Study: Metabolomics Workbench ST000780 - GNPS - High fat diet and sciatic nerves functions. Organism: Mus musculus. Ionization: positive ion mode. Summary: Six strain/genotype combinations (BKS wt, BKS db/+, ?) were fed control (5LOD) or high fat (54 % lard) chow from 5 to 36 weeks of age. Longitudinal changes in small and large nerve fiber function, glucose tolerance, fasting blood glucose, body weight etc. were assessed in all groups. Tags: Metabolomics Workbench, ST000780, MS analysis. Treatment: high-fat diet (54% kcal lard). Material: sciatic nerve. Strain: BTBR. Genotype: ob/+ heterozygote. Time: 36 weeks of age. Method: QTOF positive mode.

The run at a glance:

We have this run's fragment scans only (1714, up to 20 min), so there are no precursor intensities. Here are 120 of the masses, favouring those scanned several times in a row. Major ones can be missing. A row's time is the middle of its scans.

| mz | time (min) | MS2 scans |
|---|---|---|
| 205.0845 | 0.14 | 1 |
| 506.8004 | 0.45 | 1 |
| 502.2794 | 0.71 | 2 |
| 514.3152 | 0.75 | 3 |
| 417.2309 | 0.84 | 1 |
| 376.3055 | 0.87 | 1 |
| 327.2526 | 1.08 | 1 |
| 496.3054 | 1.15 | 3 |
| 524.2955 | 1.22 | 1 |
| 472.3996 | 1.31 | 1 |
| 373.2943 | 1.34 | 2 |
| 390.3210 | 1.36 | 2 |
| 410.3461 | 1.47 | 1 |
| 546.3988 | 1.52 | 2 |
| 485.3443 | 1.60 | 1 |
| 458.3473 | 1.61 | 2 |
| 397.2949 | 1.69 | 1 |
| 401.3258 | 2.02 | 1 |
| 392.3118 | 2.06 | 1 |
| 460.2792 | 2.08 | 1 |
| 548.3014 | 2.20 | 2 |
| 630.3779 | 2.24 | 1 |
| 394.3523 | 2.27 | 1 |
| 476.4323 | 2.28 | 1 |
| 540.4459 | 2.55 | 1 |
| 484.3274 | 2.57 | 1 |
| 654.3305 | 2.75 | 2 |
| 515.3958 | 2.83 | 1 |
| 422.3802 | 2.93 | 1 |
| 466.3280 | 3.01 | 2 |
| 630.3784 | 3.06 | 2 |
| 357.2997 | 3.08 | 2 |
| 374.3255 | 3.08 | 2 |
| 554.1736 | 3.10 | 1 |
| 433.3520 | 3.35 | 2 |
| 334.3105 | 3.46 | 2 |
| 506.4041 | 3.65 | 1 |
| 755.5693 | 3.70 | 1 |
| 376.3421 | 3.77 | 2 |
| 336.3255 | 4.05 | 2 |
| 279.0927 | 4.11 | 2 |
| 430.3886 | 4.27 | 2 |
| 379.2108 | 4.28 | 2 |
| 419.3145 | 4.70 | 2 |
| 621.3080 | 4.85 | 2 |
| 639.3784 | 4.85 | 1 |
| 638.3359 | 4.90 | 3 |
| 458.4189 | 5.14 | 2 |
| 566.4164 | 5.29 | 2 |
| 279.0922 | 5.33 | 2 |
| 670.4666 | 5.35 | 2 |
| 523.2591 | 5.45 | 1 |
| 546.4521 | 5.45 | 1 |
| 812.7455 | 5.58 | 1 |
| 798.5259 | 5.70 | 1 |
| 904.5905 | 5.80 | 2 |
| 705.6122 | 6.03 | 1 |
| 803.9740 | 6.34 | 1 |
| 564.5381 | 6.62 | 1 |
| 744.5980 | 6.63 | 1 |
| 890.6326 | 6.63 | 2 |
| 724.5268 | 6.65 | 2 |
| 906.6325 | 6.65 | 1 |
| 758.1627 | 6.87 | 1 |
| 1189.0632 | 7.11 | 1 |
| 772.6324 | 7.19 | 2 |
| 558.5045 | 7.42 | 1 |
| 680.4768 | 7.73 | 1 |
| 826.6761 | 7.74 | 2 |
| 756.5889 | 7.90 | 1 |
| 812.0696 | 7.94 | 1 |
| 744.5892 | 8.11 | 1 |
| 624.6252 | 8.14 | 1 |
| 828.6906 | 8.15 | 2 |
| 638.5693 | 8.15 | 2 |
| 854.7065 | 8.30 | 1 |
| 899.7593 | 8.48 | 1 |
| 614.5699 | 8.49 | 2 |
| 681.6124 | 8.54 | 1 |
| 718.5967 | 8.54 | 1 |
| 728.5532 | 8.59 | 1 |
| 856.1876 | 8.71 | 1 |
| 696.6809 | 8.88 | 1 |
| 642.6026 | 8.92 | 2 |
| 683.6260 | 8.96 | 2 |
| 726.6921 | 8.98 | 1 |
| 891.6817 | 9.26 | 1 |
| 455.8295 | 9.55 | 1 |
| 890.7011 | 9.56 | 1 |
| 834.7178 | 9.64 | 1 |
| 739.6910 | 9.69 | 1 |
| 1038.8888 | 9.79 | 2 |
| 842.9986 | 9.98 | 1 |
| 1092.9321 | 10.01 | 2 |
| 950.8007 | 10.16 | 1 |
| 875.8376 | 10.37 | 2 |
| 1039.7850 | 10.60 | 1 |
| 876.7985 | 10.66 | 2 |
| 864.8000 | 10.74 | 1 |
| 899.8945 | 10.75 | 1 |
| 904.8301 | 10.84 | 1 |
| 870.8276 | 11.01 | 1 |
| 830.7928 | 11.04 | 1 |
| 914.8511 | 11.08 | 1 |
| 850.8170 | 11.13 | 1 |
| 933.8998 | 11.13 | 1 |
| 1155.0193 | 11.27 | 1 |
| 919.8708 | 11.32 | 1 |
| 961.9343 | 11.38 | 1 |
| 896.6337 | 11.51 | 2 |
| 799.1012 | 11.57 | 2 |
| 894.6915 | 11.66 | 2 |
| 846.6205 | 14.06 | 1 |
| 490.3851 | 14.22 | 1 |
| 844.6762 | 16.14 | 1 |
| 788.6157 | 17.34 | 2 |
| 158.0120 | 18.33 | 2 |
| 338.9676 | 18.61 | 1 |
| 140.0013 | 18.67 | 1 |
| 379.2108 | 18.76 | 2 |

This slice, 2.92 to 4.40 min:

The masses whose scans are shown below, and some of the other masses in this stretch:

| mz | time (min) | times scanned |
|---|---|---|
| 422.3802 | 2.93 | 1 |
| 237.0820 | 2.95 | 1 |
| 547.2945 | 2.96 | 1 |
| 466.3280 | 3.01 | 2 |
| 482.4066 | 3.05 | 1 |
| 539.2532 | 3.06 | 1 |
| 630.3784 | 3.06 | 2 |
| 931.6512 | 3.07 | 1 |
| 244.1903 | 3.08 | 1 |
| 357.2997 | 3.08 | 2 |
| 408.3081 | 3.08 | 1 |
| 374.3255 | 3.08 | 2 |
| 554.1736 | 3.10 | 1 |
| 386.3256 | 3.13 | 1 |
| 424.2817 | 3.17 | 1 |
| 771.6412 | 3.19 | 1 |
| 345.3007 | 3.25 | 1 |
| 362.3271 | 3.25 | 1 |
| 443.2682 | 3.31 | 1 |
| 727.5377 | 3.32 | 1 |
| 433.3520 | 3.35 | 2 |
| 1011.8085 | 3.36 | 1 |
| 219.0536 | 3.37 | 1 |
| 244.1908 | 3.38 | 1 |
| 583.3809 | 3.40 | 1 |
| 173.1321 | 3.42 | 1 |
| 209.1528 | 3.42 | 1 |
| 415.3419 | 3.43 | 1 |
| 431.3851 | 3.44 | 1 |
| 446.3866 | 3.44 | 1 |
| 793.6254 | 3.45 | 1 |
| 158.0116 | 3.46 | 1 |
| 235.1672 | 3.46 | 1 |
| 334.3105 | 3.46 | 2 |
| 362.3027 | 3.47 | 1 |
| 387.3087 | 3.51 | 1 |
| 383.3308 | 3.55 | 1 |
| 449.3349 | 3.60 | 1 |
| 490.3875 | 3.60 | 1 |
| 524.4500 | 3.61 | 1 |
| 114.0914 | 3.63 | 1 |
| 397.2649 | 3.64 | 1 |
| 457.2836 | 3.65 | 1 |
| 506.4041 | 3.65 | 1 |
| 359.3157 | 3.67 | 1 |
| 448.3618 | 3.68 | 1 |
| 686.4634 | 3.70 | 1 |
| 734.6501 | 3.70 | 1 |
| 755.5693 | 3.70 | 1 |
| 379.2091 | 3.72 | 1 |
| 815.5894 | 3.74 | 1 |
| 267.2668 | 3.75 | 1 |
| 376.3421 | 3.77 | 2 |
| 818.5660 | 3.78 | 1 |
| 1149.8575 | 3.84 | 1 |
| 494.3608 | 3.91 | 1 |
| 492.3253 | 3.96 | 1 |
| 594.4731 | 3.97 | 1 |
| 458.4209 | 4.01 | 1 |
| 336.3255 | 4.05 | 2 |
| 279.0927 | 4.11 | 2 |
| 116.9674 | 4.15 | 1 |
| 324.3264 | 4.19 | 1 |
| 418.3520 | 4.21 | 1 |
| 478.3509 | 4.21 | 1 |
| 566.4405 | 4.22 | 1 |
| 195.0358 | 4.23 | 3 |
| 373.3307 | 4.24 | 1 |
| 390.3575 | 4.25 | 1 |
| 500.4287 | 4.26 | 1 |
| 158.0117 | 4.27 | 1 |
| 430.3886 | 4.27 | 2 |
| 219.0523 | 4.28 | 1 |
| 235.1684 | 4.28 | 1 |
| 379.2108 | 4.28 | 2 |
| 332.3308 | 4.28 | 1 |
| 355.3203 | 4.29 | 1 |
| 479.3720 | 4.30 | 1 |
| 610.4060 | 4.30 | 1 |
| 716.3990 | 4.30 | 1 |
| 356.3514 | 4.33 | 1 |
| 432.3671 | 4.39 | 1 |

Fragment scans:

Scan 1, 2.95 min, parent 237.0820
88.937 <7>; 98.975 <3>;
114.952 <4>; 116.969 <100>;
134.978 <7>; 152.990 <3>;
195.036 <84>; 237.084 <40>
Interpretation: Likely inorganic or metal-containing ion. Confidence 0.93.

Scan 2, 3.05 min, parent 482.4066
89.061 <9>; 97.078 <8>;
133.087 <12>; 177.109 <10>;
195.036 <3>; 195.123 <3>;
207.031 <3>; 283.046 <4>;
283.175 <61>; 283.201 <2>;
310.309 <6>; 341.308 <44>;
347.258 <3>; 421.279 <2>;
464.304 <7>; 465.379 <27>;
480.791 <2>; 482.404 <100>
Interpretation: Likely formula C25H52O7 ([M+NH4]+, ion C25H56NO7+). Confidence 0.93. Class: Organooxygen compounds.
Peak assignments:
  195.123 C8H19O5+
  283.175 C12H27O7+
  465.379 C25H53O7+ (NH3 lost)
  482.404 C25H56NO7+ precursor
Chance of each structure for C25H52O7 [M+NH4]+:
  CCCCCCCCCCCCCOCCOCCOCCOCCOCCOCCO, p=50%
  CC(C)CCCCCCCCCCOCCOCCOCCOCCOCCOCCO, p=3%
  not listed, p=47%

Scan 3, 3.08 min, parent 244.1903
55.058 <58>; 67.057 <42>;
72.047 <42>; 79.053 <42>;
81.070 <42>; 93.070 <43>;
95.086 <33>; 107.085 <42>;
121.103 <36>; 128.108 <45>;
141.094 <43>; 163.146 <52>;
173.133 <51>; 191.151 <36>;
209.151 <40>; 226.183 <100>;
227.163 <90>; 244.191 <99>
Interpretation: Composition C13H26NO3+; not identified further. This scan alone may not settle the call.

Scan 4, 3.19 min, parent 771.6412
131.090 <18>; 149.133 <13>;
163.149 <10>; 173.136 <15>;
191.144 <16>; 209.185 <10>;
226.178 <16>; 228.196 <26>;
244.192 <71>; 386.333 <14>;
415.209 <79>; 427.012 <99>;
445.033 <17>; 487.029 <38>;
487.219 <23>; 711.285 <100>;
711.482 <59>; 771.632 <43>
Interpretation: By mass alone: 163.149 C12H19+, 149.133 C11H17+. No confident formula. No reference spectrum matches.

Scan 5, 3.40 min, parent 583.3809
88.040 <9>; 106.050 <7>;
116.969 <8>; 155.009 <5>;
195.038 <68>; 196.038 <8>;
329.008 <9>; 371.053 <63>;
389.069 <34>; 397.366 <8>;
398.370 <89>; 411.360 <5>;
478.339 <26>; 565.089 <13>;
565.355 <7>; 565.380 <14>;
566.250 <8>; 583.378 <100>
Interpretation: Ion formula probably C28H57NO9P+. The selected precursor is its M+1 isotope peak.

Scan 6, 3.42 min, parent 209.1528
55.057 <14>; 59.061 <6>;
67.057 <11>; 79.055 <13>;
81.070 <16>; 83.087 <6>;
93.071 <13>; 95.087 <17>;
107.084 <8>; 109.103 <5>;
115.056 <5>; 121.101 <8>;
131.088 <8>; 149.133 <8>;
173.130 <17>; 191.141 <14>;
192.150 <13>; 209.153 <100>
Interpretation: Composition C13H21O2+; not identified further. This scan alone may not settle the call.

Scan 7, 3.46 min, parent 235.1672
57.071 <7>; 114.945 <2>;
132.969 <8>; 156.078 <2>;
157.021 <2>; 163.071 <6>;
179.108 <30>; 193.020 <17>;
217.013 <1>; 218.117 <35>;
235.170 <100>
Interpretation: Likely formula C15H22O2 ([M+H]+, ion C15H23O2+).

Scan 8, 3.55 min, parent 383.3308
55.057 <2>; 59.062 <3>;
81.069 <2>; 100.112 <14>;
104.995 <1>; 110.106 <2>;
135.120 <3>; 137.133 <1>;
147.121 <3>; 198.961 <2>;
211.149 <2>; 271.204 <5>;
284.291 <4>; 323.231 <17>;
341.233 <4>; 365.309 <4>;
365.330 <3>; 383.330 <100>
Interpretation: Ion formula probably C27H43O+. This ion alone may not settle the call.

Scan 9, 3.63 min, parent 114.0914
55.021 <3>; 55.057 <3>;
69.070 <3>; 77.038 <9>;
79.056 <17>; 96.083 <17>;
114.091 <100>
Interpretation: Neutral losses: H2O to 96.083, H2O + NH3 to 79.056, CH3NO to 69.070. By mass alone: 69.070 C5H9+. No confident formula. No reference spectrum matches.

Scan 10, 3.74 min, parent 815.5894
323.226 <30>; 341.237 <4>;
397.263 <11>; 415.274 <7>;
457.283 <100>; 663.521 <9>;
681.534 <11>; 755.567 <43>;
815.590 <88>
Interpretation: Ion formula probably C44H84N2O9P+. This ion alone may not settle the call. Confidence 0.51.

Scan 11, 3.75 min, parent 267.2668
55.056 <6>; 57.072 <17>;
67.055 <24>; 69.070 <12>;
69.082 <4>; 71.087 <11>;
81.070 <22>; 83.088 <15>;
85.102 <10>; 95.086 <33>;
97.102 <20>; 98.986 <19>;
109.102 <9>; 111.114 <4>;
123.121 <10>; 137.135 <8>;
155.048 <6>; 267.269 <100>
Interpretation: Composition C18H35O+; not identified further. Confidence 0.95. Class: Fatty Acyls. This scan alone may not settle the call.
Peak assignments:
  67.055 C5H7+
  69.070 C5H9+
  81.070 C6H9+
  85.102 C6H13+
  95.086 C7H11+
  97.102 C7H13+
  109.102 C8H13+
  267.269 C18H35O+ precursor

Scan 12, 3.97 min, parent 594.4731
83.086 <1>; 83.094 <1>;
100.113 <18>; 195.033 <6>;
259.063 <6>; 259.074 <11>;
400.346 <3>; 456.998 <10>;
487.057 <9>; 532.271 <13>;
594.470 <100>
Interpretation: By mass alone: 100.113 C6H14N+, 83.086 C6H11+. No confident formula. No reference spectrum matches.

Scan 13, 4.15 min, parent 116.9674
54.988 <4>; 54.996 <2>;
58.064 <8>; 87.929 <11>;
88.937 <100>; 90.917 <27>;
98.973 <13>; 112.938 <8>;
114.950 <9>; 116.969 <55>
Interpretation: Likely inorganic or metal-containing ion. Confidence 0.80.

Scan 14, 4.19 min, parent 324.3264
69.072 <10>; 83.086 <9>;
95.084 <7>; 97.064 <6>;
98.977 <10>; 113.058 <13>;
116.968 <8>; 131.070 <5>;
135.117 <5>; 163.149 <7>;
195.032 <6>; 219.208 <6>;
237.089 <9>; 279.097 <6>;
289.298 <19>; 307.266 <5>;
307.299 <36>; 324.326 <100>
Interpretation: Composition C21H42NO+; not identified further. This scan alone may not settle the call.

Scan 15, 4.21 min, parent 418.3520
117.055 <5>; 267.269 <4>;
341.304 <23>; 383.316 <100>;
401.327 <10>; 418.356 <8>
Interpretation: Likely formula C23H44O5 ([M+NH4]+, ion C23H48NO5+). Confidence 0.99.
Peak assignments:
  117.055 C5H9O3+
  341.304 C21H41O3+ (C2H7NO2 lost)
  383.316 C23H43O4+ (H2O + NH3 lost)
  401.327 C23H45O5+ (NH3 lost)
  418.356 C23H48NO5+ precursor

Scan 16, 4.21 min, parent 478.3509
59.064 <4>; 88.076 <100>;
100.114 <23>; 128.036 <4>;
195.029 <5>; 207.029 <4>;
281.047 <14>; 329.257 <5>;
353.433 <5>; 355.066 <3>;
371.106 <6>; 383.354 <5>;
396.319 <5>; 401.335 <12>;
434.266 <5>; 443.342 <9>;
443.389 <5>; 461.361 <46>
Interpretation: Ion formula probably C28H48NO5+. Confidence 0.70. Class: Steroids and steroid derivatives.
Peak assignments:
  88.076 C4H10NO+
  195.029 C9H7O5+
Chance of each structure for C28H47NO5 [M+H]+:
  CC(CCC(=O)N(CCO)CCO)C1CCC2C3C(=O)CC4CC(O)CCC4(C)C3CCC12C (in silico), p=10%
  CC(CCC(=O)N1CCOCC1)C1CCC2C3C(O)C(O)C4CC(O)CCC4(C)C3CCC12C (in silico), p=4%
  not listed, p=86%

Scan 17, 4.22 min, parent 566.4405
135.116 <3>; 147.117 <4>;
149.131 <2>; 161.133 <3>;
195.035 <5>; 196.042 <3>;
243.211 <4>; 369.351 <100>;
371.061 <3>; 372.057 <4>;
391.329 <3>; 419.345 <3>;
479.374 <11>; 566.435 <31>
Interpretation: Likely formula C33H56O6 ([M+NH4]+, ion C33H60NO6+). Confidence 0.71.
Peak assignments:
  147.117 C11H15+
  243.211 C18H27+
  369.351 C27H45+
  479.374 C29H51O5+ (C4H9NO lost)
Chance of each structure for C33H56O6 [M+NH4]+:
  cholesteryl galactoside, CC(C)CCCC(C)C1CCC2C3CC=C4CC(OC5OC(CO)C(O)C(O)C5O)CCC4(C)C3CCC12C, p=48%
  not listed, p=52%

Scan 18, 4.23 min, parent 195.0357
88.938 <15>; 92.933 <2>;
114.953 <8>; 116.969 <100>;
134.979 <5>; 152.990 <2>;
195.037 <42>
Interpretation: Likely inorganic or metal-containing ion. Confidence 0.80.

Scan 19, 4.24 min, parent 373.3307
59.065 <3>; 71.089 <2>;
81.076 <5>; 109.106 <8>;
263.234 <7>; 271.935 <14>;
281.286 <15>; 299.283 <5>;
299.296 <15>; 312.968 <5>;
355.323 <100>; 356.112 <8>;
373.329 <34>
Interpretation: Likely the lipid MG 19:0 (C22H44O4, [M+H]+). Confidence 0.73.
Peak assignments:
  281.286 C19H37O+ (C3H8O3 lost)
  299.296 C19H39O2+ (C3H6O2 lost)
  355.323 C22H43O3+ (H2O lost)
  373.329 C22H45O4+ precursor

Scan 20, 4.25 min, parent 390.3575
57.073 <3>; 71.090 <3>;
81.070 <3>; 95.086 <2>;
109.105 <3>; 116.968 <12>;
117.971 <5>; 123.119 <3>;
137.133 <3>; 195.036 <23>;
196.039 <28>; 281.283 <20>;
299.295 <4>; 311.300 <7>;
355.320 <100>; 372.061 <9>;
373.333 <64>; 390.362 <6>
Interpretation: Elutes with scan 19, and the two masses fit one molecule, C22H44O4, as [M+H]+ there and [M+NH4]+ here. That would make the ion C22H48NO4+.
Peak assignments:
  281.283 C19H37O+
  355.320 C22H43O3+ (H2O + NH3 lost)
  373.333 C22H45O4+ (NH3 lost)
  390.362 C22H48NO4+ precursor

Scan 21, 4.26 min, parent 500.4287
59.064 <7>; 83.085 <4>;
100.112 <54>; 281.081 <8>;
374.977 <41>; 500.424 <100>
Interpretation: By mass alone: 100.112 C6H14N+, 83.085 C6H11+. No confident formula. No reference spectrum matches.

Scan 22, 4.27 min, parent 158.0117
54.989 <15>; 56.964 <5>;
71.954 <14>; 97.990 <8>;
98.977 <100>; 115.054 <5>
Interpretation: Likely inorganic or metal-containing ion. Confidence 0.80.

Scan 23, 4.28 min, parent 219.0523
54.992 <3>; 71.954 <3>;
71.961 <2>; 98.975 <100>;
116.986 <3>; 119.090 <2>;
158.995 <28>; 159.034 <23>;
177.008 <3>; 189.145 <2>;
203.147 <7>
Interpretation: Likely metal adduct ion. Confidence 0.60.

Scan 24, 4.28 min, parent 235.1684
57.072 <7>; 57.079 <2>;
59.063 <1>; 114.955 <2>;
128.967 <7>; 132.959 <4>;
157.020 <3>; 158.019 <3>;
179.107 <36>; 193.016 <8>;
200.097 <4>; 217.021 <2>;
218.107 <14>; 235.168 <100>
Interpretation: Ion formula probably C15H23O2+. This scan alone may not settle the call.

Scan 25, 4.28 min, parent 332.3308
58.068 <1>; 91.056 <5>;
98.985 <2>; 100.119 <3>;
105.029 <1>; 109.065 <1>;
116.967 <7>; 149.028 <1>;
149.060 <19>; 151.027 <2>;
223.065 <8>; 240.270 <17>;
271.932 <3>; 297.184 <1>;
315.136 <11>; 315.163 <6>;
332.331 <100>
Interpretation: Composition C23H42N+; not identified further.

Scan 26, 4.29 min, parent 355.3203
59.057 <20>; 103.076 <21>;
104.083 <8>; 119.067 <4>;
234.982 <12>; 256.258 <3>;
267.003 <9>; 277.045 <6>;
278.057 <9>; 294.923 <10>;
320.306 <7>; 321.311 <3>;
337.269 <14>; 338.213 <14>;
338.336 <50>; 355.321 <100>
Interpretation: Composition C22H43O3+; not identified further. This ion alone may not settle the call.

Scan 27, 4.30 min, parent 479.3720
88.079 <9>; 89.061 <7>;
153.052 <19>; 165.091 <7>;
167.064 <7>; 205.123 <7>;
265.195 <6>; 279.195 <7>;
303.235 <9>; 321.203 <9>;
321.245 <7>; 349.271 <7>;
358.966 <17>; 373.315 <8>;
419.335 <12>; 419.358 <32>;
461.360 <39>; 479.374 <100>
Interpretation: Ion formula probably C29H51O5+.

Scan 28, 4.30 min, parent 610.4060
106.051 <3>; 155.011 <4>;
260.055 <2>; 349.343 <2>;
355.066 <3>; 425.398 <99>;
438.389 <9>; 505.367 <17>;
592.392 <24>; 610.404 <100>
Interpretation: No confident formula. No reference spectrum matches. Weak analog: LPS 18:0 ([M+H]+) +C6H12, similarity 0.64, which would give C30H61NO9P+.

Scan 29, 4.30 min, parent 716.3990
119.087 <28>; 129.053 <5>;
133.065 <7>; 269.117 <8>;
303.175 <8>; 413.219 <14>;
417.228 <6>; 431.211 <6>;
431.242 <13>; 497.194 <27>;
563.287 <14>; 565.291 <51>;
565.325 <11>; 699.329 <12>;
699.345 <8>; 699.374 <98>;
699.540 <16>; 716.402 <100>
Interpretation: Neutral losses: NH3 to 699.374. By mass alone: 119.087 C9H11+. Formula candidates: C39H58NO11+, score 0.38. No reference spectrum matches.

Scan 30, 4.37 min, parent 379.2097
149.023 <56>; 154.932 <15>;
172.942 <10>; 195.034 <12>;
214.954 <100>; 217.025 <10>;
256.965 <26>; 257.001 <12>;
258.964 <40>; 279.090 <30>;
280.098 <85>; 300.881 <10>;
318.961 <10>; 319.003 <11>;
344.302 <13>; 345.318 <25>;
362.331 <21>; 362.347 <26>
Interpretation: No confident formula. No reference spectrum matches.

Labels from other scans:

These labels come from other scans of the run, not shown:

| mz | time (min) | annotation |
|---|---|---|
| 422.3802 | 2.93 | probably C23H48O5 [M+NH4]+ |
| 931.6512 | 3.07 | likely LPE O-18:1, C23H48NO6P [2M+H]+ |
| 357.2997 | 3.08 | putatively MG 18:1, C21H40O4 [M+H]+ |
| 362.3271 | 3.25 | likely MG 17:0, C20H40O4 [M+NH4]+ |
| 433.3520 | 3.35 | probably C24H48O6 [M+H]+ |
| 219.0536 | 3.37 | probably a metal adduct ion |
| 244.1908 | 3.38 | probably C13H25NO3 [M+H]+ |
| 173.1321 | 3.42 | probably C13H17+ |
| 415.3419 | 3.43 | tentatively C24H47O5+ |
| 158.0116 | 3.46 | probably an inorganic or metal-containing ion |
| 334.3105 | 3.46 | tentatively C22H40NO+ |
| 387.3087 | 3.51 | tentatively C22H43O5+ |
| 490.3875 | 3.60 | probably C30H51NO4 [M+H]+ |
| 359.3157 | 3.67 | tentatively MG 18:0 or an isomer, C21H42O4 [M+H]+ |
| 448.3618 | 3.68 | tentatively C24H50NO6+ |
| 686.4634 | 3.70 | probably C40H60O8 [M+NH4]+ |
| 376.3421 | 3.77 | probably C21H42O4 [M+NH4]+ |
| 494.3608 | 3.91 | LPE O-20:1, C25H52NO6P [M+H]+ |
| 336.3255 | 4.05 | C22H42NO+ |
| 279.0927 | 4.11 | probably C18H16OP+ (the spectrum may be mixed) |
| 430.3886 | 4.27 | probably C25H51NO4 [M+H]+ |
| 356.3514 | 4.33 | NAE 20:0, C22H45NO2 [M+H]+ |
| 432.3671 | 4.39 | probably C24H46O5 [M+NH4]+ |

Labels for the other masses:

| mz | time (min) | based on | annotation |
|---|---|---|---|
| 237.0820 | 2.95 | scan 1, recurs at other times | probably an inorganic or metal-containing ion (perhaps background, or a peak's tail) |
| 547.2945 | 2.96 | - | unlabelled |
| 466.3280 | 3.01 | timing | probably [M+H]+ of the molecule that gives 931.6512 (likely LPE O-18:1) |
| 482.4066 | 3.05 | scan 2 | probably C25H52O7 [M+NH4]+ |
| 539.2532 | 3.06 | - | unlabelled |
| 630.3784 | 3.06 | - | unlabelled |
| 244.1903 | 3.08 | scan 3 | probably C13H26NO3+ |
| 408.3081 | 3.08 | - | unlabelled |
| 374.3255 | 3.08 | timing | probably [M+NH4]+ of the molecule that gives 357.2997 (putatively MG 18:1) |
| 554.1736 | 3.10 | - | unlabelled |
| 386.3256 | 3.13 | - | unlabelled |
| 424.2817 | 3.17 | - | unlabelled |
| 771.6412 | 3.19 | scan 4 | unlabelled |
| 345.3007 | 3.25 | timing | probably [M+H]+ of the molecule that gives 362.3271 (likely MG 17:0) |
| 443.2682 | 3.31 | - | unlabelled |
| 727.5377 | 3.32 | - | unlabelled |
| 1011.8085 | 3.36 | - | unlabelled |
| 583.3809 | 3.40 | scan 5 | perhaps an isotope peak of C28H57NO9P+ |
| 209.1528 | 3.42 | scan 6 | probably C13H21O2+ |
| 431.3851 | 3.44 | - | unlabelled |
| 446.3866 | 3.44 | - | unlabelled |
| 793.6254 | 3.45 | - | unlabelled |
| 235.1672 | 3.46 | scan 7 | probably C15H22O2 [M+H]+ |
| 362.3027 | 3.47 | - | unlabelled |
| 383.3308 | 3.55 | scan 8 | tentatively C27H43O+ |
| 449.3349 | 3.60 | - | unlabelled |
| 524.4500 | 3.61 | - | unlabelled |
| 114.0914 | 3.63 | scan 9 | unlabelled |
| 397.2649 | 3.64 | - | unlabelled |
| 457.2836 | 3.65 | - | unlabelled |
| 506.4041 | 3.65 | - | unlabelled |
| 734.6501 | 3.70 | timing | probably [2M+NH4]+ of the molecule that gives 359.3157 (tentatively MG 18:0 or an isomer) |
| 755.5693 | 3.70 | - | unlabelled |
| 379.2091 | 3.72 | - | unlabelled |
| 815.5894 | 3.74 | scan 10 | tentatively C44H84N2O9P+ |
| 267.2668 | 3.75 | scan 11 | probably C18H35O+ |
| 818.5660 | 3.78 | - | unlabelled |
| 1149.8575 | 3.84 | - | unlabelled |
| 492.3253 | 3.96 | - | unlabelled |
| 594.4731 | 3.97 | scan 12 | unlabelled |
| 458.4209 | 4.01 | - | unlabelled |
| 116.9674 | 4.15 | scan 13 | probably an inorganic or metal-containing ion |
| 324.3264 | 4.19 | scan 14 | probably C21H42NO+ |
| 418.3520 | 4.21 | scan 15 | probably C23H44O5 [M+NH4]+ |
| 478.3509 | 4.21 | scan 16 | tentatively C28H48NO5+ |
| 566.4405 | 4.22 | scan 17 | probably C33H56O6 [M+NH4]+ |
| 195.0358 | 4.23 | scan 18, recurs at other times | probably an inorganic or metal-containing ion (perhaps background, or a peak's tail) |
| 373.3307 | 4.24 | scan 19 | likely MG 19:0, C22H44O4 [M+H]+ |
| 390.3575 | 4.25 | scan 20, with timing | probably [M+NH4]+ of the molecule that gives 373.3307 (likely MG 19:0) |
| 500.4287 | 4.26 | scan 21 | unlabelled |
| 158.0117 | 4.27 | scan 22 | probably an inorganic or metal-containing ion |
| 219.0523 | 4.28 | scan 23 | probably a metal adduct ion |
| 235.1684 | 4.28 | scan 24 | tentatively C15H23O2+ |
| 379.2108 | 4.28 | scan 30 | unlabelled |
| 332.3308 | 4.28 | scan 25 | probably C23H42N+ |
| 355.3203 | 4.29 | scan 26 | probably C22H43O3+ |
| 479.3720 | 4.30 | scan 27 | tentatively C29H51O5+ |
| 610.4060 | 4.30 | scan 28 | unlabelled |
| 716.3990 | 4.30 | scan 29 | unlabelled |

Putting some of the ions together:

- At 3.07 min, 2 masses probably come from one molecule, likely LPE O-18:1 (C23H48NO6P): 931.6512 [2M+H]+ and 466.3280 [M+H]+.
- At 3.08 min, 2 masses probably come from one molecule, putatively MG 18:1 (C21H40O4): 357.2997 [M+H]+ and 374.3255 [M+NH4]+.
- At 3.25 min, 2 masses probably come from one molecule, likely MG 17:0 (C20H40O4): 362.3271 [M+NH4]+ and 345.3007 [M+H]+.
- At 3.67 min, 2 masses probably come from one molecule, tentatively MG 18:0 or an isomer (C21H42O4): 359.3157 [M+H]+ and 734.6501 [2M+NH4]+.
- At 4.24 min, 2 masses probably come from one molecule, likely MG 19:0 (C22H44O4): 373.3307 [M+H]+ and 390.3575 [M+NH4]+.